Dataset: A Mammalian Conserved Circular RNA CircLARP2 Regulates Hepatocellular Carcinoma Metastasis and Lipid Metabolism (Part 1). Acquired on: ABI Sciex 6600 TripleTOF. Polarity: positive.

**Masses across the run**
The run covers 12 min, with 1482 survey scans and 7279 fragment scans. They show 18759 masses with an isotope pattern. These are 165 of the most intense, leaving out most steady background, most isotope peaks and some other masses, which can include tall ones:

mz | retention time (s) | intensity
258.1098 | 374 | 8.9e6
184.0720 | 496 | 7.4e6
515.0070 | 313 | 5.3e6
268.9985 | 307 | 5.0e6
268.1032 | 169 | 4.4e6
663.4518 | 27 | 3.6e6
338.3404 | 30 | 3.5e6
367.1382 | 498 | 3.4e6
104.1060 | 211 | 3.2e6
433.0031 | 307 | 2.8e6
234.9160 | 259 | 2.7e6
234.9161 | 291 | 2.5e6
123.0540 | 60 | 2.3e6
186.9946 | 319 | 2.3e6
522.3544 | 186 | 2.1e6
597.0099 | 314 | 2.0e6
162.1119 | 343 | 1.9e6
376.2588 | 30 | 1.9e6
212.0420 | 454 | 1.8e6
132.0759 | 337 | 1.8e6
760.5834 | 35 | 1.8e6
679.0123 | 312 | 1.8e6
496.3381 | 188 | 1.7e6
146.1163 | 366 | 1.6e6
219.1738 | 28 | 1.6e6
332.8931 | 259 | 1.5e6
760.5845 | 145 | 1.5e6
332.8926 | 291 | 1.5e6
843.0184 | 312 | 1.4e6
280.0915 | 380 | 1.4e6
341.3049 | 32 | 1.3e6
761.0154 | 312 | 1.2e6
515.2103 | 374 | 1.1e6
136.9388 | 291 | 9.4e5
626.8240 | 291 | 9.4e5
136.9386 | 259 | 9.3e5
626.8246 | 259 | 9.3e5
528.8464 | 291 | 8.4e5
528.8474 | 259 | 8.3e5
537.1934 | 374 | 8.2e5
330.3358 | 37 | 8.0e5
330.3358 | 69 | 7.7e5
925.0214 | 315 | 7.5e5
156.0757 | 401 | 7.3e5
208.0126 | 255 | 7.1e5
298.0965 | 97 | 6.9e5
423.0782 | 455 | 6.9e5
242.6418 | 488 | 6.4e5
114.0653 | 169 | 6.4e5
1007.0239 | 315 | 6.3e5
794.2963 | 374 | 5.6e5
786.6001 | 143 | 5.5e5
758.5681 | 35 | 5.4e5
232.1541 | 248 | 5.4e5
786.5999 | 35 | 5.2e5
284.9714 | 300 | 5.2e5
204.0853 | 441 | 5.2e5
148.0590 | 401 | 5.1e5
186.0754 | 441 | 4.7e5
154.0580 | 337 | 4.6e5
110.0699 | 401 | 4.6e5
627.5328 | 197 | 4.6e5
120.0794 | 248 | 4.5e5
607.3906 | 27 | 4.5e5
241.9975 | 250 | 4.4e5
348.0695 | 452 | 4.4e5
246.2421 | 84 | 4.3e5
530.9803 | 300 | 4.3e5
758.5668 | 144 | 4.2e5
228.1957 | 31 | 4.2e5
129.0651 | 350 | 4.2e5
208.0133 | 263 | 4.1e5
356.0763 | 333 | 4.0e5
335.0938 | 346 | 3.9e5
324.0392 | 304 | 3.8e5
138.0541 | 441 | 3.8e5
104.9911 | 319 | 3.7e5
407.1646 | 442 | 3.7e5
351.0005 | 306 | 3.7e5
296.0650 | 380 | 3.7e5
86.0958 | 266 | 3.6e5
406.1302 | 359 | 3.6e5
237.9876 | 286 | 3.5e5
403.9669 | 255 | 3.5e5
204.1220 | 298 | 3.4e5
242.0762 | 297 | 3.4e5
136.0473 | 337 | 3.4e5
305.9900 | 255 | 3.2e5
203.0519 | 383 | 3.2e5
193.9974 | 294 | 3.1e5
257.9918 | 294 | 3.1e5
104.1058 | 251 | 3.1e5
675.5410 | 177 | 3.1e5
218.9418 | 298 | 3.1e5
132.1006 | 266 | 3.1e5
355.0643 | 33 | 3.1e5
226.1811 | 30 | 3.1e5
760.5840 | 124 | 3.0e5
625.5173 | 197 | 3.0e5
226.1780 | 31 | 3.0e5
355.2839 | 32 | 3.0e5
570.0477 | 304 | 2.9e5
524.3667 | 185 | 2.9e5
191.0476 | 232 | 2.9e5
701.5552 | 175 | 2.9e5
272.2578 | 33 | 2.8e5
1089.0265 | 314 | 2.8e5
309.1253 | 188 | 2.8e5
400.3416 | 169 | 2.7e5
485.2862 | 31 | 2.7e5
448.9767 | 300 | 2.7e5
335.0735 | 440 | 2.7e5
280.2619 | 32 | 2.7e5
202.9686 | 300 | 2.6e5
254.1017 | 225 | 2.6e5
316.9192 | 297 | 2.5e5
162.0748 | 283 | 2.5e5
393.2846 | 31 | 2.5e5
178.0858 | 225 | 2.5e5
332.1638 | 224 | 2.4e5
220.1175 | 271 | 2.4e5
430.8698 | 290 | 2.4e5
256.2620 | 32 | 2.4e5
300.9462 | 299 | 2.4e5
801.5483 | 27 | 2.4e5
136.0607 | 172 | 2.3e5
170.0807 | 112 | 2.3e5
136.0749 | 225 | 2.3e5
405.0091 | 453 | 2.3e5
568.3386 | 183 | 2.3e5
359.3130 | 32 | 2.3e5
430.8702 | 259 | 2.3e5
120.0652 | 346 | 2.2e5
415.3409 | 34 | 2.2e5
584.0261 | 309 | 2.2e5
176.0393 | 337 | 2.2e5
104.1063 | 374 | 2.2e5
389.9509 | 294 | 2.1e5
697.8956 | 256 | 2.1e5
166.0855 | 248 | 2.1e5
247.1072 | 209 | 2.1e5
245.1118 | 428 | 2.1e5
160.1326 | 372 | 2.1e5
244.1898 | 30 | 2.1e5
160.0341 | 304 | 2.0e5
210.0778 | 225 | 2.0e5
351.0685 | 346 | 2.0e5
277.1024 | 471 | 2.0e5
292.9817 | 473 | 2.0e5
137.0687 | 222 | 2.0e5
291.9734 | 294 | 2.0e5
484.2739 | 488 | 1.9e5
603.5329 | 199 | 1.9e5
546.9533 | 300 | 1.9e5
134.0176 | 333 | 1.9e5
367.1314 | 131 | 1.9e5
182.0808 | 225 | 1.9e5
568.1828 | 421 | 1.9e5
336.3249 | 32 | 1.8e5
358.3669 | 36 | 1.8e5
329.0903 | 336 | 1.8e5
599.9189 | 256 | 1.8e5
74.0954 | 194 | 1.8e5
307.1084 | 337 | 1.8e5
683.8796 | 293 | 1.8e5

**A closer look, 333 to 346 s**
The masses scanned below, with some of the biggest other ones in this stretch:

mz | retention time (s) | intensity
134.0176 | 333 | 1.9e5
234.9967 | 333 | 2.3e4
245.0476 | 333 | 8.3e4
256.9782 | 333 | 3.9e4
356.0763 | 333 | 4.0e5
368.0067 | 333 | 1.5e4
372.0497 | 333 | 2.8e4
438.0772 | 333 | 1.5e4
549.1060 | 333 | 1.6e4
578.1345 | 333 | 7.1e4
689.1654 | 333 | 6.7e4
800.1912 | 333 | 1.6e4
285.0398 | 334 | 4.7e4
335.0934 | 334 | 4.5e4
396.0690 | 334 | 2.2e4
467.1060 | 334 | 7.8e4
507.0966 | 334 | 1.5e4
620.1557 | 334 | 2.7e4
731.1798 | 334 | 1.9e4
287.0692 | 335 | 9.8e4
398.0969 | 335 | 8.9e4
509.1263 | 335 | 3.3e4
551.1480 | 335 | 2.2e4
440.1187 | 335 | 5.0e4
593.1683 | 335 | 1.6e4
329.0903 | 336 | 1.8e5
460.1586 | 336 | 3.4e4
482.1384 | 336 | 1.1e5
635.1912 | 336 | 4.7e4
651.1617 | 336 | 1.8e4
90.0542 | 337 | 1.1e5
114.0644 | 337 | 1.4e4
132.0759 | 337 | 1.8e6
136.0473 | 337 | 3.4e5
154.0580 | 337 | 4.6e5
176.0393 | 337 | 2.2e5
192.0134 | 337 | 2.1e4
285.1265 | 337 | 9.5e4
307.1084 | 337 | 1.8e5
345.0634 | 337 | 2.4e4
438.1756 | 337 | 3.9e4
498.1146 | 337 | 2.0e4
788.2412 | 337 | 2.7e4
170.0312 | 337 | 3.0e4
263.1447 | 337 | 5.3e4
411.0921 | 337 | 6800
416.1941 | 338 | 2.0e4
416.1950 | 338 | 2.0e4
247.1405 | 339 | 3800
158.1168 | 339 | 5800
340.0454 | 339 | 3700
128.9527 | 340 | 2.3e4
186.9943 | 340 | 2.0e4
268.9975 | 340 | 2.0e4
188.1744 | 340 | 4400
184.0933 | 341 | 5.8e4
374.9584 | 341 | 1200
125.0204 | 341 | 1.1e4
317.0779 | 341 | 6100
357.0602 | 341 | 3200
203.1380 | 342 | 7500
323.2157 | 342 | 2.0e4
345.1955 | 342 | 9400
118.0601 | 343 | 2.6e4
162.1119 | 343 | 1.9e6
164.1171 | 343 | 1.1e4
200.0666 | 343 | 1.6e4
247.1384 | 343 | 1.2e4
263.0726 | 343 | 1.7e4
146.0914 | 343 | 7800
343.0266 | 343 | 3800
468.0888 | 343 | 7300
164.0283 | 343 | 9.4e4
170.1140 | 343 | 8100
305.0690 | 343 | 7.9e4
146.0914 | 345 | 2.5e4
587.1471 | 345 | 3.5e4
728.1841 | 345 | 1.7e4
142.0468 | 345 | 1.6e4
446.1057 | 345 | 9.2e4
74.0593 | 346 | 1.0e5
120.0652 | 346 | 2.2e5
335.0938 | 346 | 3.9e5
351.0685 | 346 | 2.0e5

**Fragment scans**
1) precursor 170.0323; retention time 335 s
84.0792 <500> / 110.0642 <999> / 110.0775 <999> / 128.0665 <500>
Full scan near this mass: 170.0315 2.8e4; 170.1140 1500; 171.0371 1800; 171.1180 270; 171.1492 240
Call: The ion is C4H9KN3O2+. Another ion of the same compound would help confirm this. Much of the strong signal is not assigned to this ion.

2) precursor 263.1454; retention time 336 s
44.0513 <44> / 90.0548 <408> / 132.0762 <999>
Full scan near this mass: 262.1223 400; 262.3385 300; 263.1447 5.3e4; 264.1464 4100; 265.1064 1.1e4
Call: Comes out with scan 1, and together they fit one molecule, C4H9N3O2, as [M+K]+ there and [2M+H]+ here. So this ion is probably C8H19N6O4+.
Assigned peaks: 90.0548 C3H8NO2+ | 132.0762 C4H10N3O2+

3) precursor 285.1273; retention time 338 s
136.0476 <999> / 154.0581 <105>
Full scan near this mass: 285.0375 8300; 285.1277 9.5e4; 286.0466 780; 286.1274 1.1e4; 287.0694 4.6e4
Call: Likely Creatine, CN(CC(=O)O)C(=N)N (C4H9N3O2, [2M+Na]+). Estimated probability 0.85. Class: Carboxylic acids and derivatives. Another ion of the same compound would help confirm this.

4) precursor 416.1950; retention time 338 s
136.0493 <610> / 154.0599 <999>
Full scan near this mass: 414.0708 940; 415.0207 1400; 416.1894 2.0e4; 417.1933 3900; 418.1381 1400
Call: Formula candidates: C25H26N3O3+, score 0.47.

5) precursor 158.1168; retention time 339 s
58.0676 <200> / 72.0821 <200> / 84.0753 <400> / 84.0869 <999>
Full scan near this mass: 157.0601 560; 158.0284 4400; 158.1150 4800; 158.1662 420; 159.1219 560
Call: Best ion formula, uncertain: C8H16NO2+. Much of the strong signal is not assigned to this ion. The spectrum may be mixed.

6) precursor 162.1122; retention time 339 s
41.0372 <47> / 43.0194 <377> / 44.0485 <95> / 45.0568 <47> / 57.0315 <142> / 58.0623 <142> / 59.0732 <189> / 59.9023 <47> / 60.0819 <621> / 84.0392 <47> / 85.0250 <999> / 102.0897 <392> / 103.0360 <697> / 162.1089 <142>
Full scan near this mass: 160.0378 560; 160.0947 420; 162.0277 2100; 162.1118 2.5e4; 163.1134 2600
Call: The ion is C7H16NO3+. Another ion of the same compound would help confirm this. Much of the strong signal is not assigned to this ion.

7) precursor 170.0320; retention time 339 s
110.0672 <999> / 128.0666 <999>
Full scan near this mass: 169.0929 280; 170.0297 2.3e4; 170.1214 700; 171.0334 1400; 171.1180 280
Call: The ion is C4H9KN3O2+. Another ion of the same compound would help confirm this.

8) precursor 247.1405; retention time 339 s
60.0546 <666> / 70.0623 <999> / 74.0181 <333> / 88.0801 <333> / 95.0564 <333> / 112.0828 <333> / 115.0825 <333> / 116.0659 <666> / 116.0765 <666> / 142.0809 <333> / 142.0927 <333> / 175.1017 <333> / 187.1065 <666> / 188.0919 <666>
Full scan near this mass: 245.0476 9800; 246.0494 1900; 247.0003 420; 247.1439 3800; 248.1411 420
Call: The ion is C9H19N4O4+. This scan alone may not settle the call.

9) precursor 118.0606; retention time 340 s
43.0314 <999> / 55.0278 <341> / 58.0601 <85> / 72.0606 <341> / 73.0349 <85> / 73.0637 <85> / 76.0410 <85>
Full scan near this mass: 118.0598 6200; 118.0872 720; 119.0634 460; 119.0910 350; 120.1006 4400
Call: C3H8N3O2+; most likely C3H7N3O2 as [M+H]+. No structure assigned. Much of the strong signal is not assigned to this ion.

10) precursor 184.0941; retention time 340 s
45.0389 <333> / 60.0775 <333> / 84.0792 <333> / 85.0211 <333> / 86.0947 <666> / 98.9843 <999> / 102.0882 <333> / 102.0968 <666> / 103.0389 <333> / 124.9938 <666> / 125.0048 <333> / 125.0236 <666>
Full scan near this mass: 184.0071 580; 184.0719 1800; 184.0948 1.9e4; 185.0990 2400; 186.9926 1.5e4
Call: The ion is C7H15NNaO3+. Another ion of the same compound would help confirm this. Much of the strong signal is not assigned to this ion.

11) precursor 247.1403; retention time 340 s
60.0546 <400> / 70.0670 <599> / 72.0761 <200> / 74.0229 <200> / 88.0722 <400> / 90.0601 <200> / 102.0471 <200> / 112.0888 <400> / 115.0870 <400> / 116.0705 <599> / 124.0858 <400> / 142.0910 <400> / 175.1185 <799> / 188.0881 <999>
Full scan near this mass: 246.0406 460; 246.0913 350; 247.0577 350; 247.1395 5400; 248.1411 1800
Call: By mass alone: 116.0705 C5H10NO2+, 115.0870 C5H11N2O+, 74.0229 C2H4NO2+.

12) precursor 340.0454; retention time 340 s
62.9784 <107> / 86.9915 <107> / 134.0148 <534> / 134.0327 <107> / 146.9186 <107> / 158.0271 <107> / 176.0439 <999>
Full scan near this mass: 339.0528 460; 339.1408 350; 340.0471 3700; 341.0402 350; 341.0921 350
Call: Formula candidates: C12H15NNaO7S+, score 0.39.

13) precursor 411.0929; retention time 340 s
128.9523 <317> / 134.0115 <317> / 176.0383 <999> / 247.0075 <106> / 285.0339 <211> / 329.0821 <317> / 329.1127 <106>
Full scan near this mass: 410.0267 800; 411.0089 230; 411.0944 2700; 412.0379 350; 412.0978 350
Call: Unknown.

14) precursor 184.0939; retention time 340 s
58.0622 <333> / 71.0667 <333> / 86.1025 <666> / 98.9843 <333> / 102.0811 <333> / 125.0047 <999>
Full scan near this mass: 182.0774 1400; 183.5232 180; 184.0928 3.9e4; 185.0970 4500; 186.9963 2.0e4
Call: The ion is C7H15NNaO3+. Another ion of the same compound would help confirm this. Much of the strong signal is not assigned to this ion.

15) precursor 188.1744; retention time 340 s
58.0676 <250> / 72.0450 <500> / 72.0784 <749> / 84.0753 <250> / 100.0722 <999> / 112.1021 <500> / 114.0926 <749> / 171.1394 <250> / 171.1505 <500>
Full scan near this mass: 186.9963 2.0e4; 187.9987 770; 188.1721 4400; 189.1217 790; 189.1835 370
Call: By mass alone: 72.0450 C3H6NO+.

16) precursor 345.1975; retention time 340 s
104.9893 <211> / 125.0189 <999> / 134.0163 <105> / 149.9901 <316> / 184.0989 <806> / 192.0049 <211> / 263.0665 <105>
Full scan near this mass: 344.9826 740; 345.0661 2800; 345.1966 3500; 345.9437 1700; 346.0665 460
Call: Appears at about the same time as scan 10, and the two masses fit one molecule, C7H15NO3, as [M+Na]+ there and [2M+Na]+ here. That would make the ion C14H30N2NaO6+.

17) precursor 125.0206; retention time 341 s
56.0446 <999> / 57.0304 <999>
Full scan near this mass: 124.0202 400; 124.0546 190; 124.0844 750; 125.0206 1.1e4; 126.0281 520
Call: The ion is C4H6NaO3+. Another ion of the same compound would help confirm this.

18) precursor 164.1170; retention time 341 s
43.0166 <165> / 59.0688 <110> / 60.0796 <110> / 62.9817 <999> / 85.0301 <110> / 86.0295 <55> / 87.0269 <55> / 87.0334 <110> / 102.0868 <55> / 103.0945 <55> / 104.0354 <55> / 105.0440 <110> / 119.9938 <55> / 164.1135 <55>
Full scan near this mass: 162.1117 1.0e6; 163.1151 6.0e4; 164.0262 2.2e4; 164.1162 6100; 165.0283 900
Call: By mass alone: 60.0796 C3H10N+. The spectrum may be mixed.

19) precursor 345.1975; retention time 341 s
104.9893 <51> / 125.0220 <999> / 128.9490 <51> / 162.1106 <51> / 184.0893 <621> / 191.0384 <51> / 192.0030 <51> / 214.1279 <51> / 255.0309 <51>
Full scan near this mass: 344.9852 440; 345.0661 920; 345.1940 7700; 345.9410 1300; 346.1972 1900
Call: Comes out with scan 10, and together they fit one molecule, C7H15NO3, as [M+Na]+ there and [2M+Na]+ here. That would make the ion C14H30N2NaO6+.

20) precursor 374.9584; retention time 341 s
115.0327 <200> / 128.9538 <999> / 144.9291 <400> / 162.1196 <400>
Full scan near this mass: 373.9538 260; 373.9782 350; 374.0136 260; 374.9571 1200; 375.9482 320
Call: Likely inorganic or metal-containing ion. Estimated probability 0.65.

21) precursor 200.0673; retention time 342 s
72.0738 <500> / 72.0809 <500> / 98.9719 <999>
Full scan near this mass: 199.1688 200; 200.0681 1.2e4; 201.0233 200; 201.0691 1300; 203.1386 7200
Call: Comes out with scan 6, and together they fit one molecule, C7H15NO3, as [M+H]+ there and [M+K]+ here. So this ion is probably C7H15KNO3+.
Assigned peaks: 72.0809 C4H10N+

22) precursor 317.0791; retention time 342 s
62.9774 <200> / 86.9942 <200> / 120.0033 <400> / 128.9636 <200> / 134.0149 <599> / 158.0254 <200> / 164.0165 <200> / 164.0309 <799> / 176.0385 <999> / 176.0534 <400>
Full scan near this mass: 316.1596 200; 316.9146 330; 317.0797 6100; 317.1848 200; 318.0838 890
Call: Formula candidates: C12H17N2O6S+, score 0.49.

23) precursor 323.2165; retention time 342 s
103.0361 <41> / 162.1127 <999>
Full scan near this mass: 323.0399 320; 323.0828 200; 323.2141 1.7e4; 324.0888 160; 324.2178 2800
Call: Elutes with scan 21, and the two masses fit one molecule, C7H15NO3, as [M+K]+ there and [2M+H]+ here. That would make the ion C14H31N2O6+.
Assigned peaks: 162.1127 C7H16NO3+

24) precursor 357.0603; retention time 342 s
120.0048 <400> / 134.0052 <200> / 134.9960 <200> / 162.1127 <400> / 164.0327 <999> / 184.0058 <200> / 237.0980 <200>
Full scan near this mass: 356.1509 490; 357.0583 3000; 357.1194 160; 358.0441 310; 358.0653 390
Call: Formula candidates: C10H19N2O8P2+, score 0.22.

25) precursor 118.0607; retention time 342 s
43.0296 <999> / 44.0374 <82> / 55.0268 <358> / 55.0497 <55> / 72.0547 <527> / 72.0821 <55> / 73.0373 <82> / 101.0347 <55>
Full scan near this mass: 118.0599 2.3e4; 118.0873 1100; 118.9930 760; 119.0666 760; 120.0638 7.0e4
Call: C3H8N3O2+; most likely C3H7N3O2 as [M+H]+. No structure assigned. Estimated probability 0.96. Class: Carboxylic acids and derivatives.
Assigned peaks: 101.0347 C3H5N2O2+ loss of NH3

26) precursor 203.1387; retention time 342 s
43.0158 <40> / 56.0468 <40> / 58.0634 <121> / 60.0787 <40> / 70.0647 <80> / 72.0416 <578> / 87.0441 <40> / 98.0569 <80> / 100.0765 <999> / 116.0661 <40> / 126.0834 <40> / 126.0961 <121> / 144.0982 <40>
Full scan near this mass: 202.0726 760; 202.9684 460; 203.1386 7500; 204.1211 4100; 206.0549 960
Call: The ion is C9H19N2O3+. Another ion of the same compound would help confirm this. Estimated probability 0.96.
Assigned peaks: 70.0647 C4H8N+ | 87.0441 C4H7O2+ | 100.0765 C5H10NO+

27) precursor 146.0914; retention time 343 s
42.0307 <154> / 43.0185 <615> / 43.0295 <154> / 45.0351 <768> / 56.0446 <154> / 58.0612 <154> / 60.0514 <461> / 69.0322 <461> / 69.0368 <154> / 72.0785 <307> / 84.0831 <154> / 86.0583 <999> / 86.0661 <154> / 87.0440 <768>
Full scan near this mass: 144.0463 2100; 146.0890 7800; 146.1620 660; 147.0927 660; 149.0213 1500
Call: The ion is C5H12N3O2+. This scan alone may not settle the call. Much of the strong signal is not assigned to this ion.

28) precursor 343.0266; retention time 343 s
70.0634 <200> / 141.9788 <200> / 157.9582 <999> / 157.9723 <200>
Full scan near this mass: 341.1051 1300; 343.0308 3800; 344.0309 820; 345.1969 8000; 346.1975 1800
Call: Likely inorganic or metal-containing ion. Estimated probability 0.65.

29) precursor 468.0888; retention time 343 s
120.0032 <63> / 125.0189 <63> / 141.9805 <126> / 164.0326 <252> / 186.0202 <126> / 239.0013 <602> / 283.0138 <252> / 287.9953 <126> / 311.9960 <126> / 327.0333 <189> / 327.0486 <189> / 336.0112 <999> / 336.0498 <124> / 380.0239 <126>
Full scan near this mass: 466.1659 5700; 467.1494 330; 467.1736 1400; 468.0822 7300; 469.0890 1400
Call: Neutral losses: C5H8O4 to 336.0498. Formula candidates: C19H22N3O7S2+, score 0.23.

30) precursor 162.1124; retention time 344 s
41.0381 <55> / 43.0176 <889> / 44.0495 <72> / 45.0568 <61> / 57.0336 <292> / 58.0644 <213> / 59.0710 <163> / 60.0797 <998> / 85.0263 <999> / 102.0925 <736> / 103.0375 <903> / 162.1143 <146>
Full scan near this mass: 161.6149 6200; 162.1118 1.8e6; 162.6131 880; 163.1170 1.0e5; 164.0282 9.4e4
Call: Elutes with scan 21, and the two masses fit one molecule, C7H15NO3, as [M+K]+ there and [M+H]+ here. The ion is then C7H16NO3+.
Assigned peaks: 41.0381 C3H5+ | 43.0176 C2H3O+ | 44.0495 C2H6N+ | 57.0336 C3H5O+ | 58.0644 C3H8N+ | 60.0797 C3H10N+ | 102.0925 C5H12NO+ loss of C2H4O2 | 103.0375 C4H7O3+ loss of C3H9N

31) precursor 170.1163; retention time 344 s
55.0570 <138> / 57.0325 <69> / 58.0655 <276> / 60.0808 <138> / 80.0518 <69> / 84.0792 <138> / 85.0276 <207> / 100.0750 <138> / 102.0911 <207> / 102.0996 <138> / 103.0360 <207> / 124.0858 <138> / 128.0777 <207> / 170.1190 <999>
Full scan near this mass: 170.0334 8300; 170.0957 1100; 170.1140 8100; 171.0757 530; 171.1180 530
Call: The ion is C9H16NO2+. This scan alone may not settle the call. The spectrum may be mixed.

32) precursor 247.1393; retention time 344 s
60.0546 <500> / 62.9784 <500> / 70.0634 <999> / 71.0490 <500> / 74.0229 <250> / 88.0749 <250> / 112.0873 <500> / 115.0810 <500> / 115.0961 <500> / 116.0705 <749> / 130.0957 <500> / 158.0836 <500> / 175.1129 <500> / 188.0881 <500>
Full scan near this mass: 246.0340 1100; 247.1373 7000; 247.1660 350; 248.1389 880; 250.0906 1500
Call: The ion is C9H19N4O4+. This scan alone may not settle the call.

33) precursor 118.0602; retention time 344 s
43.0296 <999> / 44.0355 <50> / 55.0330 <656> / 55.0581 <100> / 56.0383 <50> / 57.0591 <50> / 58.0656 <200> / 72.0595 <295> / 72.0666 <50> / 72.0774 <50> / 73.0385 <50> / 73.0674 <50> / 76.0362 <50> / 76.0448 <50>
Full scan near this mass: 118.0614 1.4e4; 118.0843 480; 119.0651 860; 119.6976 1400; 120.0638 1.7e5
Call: C3H8N3O2+; most likely C3H7N3O2 as [M+H]+. No structure assigned.

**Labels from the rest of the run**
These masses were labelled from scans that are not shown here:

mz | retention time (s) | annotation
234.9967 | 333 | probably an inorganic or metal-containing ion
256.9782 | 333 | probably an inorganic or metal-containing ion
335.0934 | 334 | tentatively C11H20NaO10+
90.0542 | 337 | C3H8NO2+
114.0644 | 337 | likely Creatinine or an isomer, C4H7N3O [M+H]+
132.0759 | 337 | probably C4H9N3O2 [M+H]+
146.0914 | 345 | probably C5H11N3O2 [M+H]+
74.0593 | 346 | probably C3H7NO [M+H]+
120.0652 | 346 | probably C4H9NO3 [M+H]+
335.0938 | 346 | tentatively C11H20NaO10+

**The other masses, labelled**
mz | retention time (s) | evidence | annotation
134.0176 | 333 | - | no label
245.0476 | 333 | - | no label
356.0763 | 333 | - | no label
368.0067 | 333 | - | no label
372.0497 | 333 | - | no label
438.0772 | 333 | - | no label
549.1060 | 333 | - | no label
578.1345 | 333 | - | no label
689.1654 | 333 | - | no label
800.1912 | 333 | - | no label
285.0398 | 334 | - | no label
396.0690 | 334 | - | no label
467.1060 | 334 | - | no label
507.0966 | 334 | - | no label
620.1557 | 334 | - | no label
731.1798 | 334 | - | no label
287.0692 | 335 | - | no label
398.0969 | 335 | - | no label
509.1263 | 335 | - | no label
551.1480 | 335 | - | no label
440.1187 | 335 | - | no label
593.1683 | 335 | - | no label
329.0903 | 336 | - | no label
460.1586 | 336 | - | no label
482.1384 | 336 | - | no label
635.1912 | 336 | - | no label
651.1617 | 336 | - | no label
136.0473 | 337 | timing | probably [M+Na]+ of the molecule that gives 114.0644 (likely Creatinine or an isomer)
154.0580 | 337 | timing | probably [M+Na]+ of the molecule that gives 285.1265 (likely Creatine)
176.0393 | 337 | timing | probably [M+2Na-H]+ of the molecule that gives 132.0759 (C4H9N3O2)
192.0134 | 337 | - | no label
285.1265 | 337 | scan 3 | likely Creatine, C4H9N3O2 [2M+Na]+
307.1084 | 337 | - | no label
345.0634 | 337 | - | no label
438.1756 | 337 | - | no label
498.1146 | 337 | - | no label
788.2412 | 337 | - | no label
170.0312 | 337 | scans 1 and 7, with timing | probably [M+K]+ of the molecule that gives 132.0759 (C4H9N3O2)
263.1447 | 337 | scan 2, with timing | probably [2M+H]+ of the molecule that gives 285.1265 (likely Creatine)
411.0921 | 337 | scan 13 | no label
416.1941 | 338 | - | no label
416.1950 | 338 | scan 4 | no label
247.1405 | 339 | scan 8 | probably C9H19N4O4+
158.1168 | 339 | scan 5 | tentatively C8H16NO2+ (the spectrum may be mixed)
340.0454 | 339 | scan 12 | no label
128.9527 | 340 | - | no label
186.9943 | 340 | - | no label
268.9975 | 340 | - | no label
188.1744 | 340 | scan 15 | no label
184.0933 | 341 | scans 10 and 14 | probably C7H15NNaO3+ (the spectrum may be mixed)
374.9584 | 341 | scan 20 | probably an inorganic or metal-containing ion
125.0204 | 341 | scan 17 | probably C4H6NaO3+
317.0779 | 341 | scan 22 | no label
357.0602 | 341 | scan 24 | no label
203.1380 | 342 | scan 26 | probably C9H19N2O3+
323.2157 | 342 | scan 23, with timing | probably [2M+H]+ of the molecule that gives 200.0666 (C7H15NO3)
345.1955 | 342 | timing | probably [2M+Na]+ of the molecule that gives 200.0666 (C7H15NO3)
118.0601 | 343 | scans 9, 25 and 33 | probably C3H7N3O2 [M+H]+ (the spectrum may be mixed)
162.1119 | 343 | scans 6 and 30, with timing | probably [M+H]+ of the molecule that gives 200.0666 (C7H15NO3)
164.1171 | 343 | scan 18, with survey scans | probably an isotope peak of 162.1119
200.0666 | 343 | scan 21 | probably C7H15NO3 [M+K]+
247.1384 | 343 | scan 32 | probably C9H19N4O4+
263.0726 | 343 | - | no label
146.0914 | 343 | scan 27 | probably C5H12N3O2+ (the spectrum may be mixed)
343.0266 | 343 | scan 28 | probably an inorganic or metal-containing ion
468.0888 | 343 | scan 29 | no label
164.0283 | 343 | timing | probably [M+2Na-H]+ of the molecule that gives 120.0652 (C4H9NO3)
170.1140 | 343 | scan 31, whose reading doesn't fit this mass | no label
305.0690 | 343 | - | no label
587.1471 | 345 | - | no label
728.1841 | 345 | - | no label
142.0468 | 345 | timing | probably [M+Na]+ of the molecule that gives 120.0652 (C4H9NO3)
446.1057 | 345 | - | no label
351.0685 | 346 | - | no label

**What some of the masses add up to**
- At 337 s, 2 masses probably come from one molecule, likely Creatinine or an isomer (C4H7N3O): 114.0644 [M+H]+ and 136.0473 [M+Na]+.
- At 337 s, 3 masses probably come from one molecule, likely Creatine (C4H9N3O2): 285.1265 [2M+Na]+, 154.0580 [M+Na]+ and 263.1447 [2M+H]+.
- At 337 s, 3 masses probably come from one molecule, C4H9N3O2: 132.0759 [M+H]+, 170.0312 [M+K]+ and 176.0393 [M+2Na-H]+.
- At 343 s, 4 masses probably come from one molecule, C7H15NO3: 200.0666 [M+K]+, 162.1119 [M+H]+, 323.2157 [2M+H]+ and 345.1955 [2M+Na]+.
- At 346 s, 3 masses probably come from one molecule, C4H9NO3: 120.0652 [M+H]+, 142.0468 [M+Na]+ and 164.0283 [M+2Na-H]+.